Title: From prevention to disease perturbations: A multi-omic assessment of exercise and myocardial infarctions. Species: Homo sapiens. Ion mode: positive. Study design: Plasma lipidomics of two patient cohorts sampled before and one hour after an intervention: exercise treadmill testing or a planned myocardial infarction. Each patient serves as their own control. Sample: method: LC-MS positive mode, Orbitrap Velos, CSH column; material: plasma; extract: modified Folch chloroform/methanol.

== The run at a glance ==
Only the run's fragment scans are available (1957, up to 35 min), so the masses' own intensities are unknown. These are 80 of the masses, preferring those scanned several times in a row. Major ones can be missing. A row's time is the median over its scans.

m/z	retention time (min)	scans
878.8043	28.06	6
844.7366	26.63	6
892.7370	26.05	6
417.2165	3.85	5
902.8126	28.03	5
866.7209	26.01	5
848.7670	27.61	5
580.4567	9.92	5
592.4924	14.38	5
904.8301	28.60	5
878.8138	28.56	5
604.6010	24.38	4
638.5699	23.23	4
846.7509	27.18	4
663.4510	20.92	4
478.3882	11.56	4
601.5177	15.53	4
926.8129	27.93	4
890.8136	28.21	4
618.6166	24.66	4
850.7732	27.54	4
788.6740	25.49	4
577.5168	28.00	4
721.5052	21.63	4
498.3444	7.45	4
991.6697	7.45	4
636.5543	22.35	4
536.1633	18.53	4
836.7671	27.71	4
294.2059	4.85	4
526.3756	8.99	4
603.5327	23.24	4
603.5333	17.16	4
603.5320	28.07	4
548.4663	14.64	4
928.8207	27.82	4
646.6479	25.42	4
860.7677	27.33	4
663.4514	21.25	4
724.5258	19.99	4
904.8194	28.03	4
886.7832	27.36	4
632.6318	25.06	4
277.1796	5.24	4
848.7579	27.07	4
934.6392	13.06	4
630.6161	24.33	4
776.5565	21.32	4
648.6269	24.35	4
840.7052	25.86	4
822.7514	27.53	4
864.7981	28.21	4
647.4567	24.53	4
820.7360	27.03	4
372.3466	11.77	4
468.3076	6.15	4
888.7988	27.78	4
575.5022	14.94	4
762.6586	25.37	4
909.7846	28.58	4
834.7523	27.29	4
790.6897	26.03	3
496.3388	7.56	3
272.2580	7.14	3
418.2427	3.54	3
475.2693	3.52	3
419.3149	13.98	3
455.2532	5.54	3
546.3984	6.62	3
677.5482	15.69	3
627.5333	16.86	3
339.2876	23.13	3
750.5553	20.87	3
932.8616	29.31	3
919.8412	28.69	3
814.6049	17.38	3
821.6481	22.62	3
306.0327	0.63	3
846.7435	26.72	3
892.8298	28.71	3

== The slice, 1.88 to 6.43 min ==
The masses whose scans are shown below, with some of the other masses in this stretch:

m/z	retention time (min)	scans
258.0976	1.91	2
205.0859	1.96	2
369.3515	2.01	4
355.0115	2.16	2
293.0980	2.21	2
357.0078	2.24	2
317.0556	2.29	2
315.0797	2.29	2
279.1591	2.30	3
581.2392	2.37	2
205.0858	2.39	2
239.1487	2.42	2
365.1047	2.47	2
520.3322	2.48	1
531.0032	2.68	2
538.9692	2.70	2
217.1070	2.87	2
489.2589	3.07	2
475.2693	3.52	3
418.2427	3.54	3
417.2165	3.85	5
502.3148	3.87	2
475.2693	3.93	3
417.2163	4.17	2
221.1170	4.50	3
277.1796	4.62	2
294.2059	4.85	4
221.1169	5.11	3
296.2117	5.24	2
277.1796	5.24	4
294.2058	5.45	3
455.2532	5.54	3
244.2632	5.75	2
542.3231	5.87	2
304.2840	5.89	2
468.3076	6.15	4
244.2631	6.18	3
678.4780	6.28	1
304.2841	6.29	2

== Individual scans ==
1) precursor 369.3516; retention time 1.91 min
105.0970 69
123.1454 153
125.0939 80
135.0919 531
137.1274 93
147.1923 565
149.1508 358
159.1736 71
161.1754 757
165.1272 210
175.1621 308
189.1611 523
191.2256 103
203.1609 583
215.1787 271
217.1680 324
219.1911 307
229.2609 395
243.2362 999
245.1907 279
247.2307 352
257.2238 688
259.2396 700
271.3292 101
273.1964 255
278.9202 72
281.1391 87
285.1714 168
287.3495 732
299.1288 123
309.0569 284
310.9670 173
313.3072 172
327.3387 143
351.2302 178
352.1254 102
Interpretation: Best ion formula, uncertain: C27H45+. A better scan would help confirm this. Much of the strong signal is not assigned to this ion.

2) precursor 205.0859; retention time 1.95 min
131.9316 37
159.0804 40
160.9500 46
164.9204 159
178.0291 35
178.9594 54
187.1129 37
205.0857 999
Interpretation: Best ion formula, uncertain: C12H13O3+. A better scan would help confirm this.

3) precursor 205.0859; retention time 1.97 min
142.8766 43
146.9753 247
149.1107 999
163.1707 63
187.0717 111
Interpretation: Best ion formula, uncertain: C12H13O3+. A better scan would help confirm this. Much of the strong signal is not assigned to this ion.

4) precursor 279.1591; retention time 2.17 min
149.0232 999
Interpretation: Best ion formula, uncertain: C16H23O4+. Estimated probability 0.55.
Structure candidates for C16H22O4 [M+H]+, most likely first: 27% Dibutyl phthalate, CCCCOC(=O)c1ccccc1C(=O)OCCCC; 73% none of these
Peak assignments: m/z 149.0232 C8H5O3+

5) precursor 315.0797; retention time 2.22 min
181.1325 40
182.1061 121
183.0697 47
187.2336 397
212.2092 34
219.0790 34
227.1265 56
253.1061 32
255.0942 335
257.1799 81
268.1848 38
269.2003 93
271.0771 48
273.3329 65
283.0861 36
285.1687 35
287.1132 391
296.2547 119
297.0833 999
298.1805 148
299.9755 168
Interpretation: The ion is C10H16N2NaO8+. Another ion of the same compound would help confirm this. Much of the strong signal is not assigned to this ion.

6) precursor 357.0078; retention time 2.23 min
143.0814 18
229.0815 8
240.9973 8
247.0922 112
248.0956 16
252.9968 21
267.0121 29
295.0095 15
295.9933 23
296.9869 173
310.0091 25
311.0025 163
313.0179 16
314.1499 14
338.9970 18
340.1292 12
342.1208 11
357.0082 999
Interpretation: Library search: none. Formula: undetermined. Neutral losses: H2O to 338.9970, CH2O2 to 311.0025, C2H4O2 to 296.9869. Low-mass fragments fit 143.0814 C6H11N2O2+.

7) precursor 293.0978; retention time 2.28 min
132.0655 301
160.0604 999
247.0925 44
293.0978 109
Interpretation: [M+H]+ of C10H16N2O8: EDTA, O=C(O)CN(CCN(CC(=O)O)CC(=O)O)CC(=O)O. Estimated probability 0.94. Class: Carboxylic acids and derivatives.
Structure candidates for C10H16N2O8 [M+H]+, most likely first: 94% EDTA, O=C(O)CN(CCN(CC(=O)O)CC(=O)O)CC(=O)O; 6% none of these
Peak assignments: m/z 132.0655 C5H10NO3+; m/z 160.0604 C6H10NO4+ (*CCN(CC(=O)O)CC(=O)O); m/z 247.0925 C9H15N2O6+ loss of CH2O2; m/z 293.0978 precursor

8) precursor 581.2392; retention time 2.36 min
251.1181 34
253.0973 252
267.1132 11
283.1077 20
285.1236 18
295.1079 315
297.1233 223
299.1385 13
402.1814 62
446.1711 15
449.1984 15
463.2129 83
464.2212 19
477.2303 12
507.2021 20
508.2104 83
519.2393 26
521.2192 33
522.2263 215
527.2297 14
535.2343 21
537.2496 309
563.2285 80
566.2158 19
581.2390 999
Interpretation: Ion C33H33N4O6+, likely [M+H]+ of C33H32N4O6; structure open. Estimated probability 0.75. Class: Tetrapyrroles and derivatives.
Peak assignments: m/z 251.1181 C16H15N2O+; m/z 253.0973 C15H13N2O2+; m/z 283.1077 C16H15N2O3+; m/z 285.1236 C16H17N2O3+; m/z 295.1079 C17H15N2O3+; m/z 297.1233 C17H17N2O3+; m/z 299.1385 C17H19N2O3+; m/z 402.1814 C24H24N3O3+; m/z 446.1711 C25H24N3O5+; m/z 464.2212 C31H30NO3+; m/z 507.2021 C30H27N4O4+ loss of C3H6O2; m/z 508.2104 C32H30NO5+ loss of CH3N3O; m/z 519.2393 C32H31N4O3+ loss of CH2O3; m/z 527.2297 C30H31N4O5+ loss of C3H2O; m/z 535.2343 C32H31N4O4+ loss of CH2O2; m/z 537.2496 C32H33N4O4+ loss of CO2; m/z 563.2285 C33H31N4O5+ loss of H2O; m/z 581.2390 precursor

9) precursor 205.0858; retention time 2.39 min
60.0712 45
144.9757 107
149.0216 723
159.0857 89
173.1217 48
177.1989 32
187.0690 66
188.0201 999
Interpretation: Best ion formula, uncertain: C12H13O3+. A better scan would help confirm this. Much of the strong signal is not assigned to this ion.

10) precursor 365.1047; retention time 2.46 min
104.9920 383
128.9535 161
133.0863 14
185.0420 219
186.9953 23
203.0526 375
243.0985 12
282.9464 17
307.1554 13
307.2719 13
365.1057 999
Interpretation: Best ion formula, uncertain: C12H22NaO11+. Estimated probability 0.67.
Peak assignments: m/z 185.0420 C6H10NaO5+; m/z 203.0526 C6H12NaO6+; m/z 365.1057 precursor

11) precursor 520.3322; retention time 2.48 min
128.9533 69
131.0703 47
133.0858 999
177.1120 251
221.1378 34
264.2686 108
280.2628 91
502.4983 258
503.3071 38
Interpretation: Likely undecaethylene glycol, OCCOCCOCCOCCOCCOCCOCCOCCOCCOCCOCCO (C22H46O12, [M+NH4]+). Estimated probability 0.84. Class: Organooxygen compounds.
Structure candidates for C22H46O12 [M+NH4]+, most likely first: 84% undecaethylene glycol, OCCOCCOCCOCCOCCOCCOCCOCCOCCOCCOCCO; 16% none of these
Peak assignments: m/z 131.0703 C6H11O3+; m/z 133.0858 C6H13O3+ (*CCOCCOCCO); m/z 177.1120 C8H17O4+ (*CCOCCOCCOCCO); m/z 264.2686 C18H34N+; m/z 280.2628 C18H34NO+

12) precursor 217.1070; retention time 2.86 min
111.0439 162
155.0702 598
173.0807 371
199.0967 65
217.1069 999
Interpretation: Formula C10H16O5 ([M+H]+), rings plus double bonds: 3. No structure assigned.
Peak assignments: m/z 111.0439 C6H7O2+; m/z 155.0702 C8H11O3+ loss of C2H6O2; m/z 173.0807 C8H13O4+ loss of C2H4O; m/z 199.0967 C10H15O4+ loss of H2O; m/z 217.1069 precursor

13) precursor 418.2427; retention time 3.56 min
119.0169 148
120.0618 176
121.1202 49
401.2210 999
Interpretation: The ion is C20H36NO8+. A better scan would help confirm this.

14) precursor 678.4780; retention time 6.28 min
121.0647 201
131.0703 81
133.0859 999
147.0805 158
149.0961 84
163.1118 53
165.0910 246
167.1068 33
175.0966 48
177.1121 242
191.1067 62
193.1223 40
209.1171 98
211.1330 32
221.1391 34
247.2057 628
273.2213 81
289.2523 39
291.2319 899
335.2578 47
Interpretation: Tentatively CCCCCCCCCc1ccc(OCCOCCOCCOCCOCCOCCOCCOCCOCCOCCO)cc1 or a related isomer (C35H64O11, [M+NH4]+). Estimated probability 0.53. Class: Phenol ethers.
Structure candidates for C35H64O11 [M+NH4]+, most likely first: 34% CCCCCCCCCc1ccc(OCCOCCOCCOCCOCCOCCOCCOCCOCCOCCO)cc1; 6% CC(C)CC(C)CC(C)c1ccc(OCCOCCOCCOCCOCCOCCOCCOCCOCCOCCO)cc1; 6% CCC(C)CCC(CC)c1ccc(OCCOCCOCCOCCOCCOCCOCCOCCOCCOCCO)cc1; 4% CCCCCCC(C)(C)c1ccc(OCCOCCOCCOCCOCCOCCOCCOCCOCCOCCO)cc1; 3% CC(C)CCCCCCc1ccc(OCCOCCOCCOCCOCCOCCOCCOCCOCCOCCO)cc1; 47% none of these
Peak assignments: m/z 121.0647 C8H9O+; m/z 131.0703 C6H11O3+; m/z 133.0859 C6H13O3+; m/z 147.0805 C10H11O+; m/z 149.0961 C10H13O+; m/z 163.1118 C11H15O+; m/z 165.0910 C10H13O2+; m/z 175.0966 C8H15O4+; m/z 177.1121 C8H17O4+; m/z 191.1067 C12H15O2+; m/z 209.1171 C12H17O3+; m/z 247.2057 C17H27O+; m/z 273.2213 C19H29O+; m/z 291.2319 C19H31O2+; m/z 335.2578 C21H35O3+

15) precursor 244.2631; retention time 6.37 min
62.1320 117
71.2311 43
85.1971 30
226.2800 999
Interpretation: Best ion formula, uncertain: C15H34NO+. A better scan would help confirm this. Much of the strong signal is not assigned to this ion.

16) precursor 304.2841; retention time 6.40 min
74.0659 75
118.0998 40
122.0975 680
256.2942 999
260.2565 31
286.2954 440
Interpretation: Best ion formula, uncertain: C17H38NO3+. A better scan would help confirm this. Much of the strong signal is not assigned to this ion.

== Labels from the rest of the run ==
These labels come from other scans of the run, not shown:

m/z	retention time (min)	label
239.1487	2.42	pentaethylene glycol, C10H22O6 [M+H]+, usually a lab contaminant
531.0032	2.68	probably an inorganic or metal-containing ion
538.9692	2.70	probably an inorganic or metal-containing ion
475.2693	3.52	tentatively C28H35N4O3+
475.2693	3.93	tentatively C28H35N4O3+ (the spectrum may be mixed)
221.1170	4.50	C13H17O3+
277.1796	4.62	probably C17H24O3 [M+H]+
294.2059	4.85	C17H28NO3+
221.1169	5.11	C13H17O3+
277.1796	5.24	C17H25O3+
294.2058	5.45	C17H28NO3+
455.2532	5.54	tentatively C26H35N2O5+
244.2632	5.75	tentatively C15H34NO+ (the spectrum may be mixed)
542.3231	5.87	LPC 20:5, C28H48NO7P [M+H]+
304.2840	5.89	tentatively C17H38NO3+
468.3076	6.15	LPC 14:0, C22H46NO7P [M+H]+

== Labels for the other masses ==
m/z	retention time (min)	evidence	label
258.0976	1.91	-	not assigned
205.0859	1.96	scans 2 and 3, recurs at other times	tentatively C12H13O3+ (perhaps background, or a peak's tail)
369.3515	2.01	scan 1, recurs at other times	tentatively C27H45+ (the spectrum may be mixed) (perhaps background, or a peak's tail)
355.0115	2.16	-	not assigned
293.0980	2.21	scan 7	EDTA, C10H16N2O8 [M+H]+, usually a lab contaminant
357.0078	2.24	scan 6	not assigned
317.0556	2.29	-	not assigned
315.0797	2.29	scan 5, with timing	probably [M+Na]+ of the molecule that gives 293.0980 (EDTA), usually a lab contaminant
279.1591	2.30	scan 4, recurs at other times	tentatively C16H23O4+ (perhaps background, or a peak's tail)
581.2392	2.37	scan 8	probably C33H32N4O6 [M+H]+
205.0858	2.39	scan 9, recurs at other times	tentatively C12H13O3+ (the spectrum may be mixed) (perhaps background, or a peak's tail)
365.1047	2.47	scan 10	tentatively C12H22NaO11+
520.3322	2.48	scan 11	likely undecaethylene glycol, C22H46O12 [M+NH4]+, usually a lab contaminant
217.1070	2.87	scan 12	probably C10H16O5 [M+H]+
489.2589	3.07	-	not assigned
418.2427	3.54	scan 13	probably C20H36NO8+
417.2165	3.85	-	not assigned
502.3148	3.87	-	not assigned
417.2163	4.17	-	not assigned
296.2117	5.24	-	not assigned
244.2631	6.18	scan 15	tentatively C15H34NO+ (the spectrum may be mixed)
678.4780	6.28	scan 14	tentatively CCCCCCCCCc1ccc(OCCOCCOCCOCCOCCOCCOCCOCCOCCOCCO)cc1 or an isomer, C35H64O11 [M+NH4]+, usually a lab contaminant
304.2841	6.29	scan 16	tentatively C17H38NO3+ (the spectrum may be mixed)

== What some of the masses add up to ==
- At 2.21 min, 2 masses probably come from one molecule, EDTA (C10H16N2O8), usually a lab contaminant: 293.0980 [M+H]+ and 315.0797 [M+Na]+.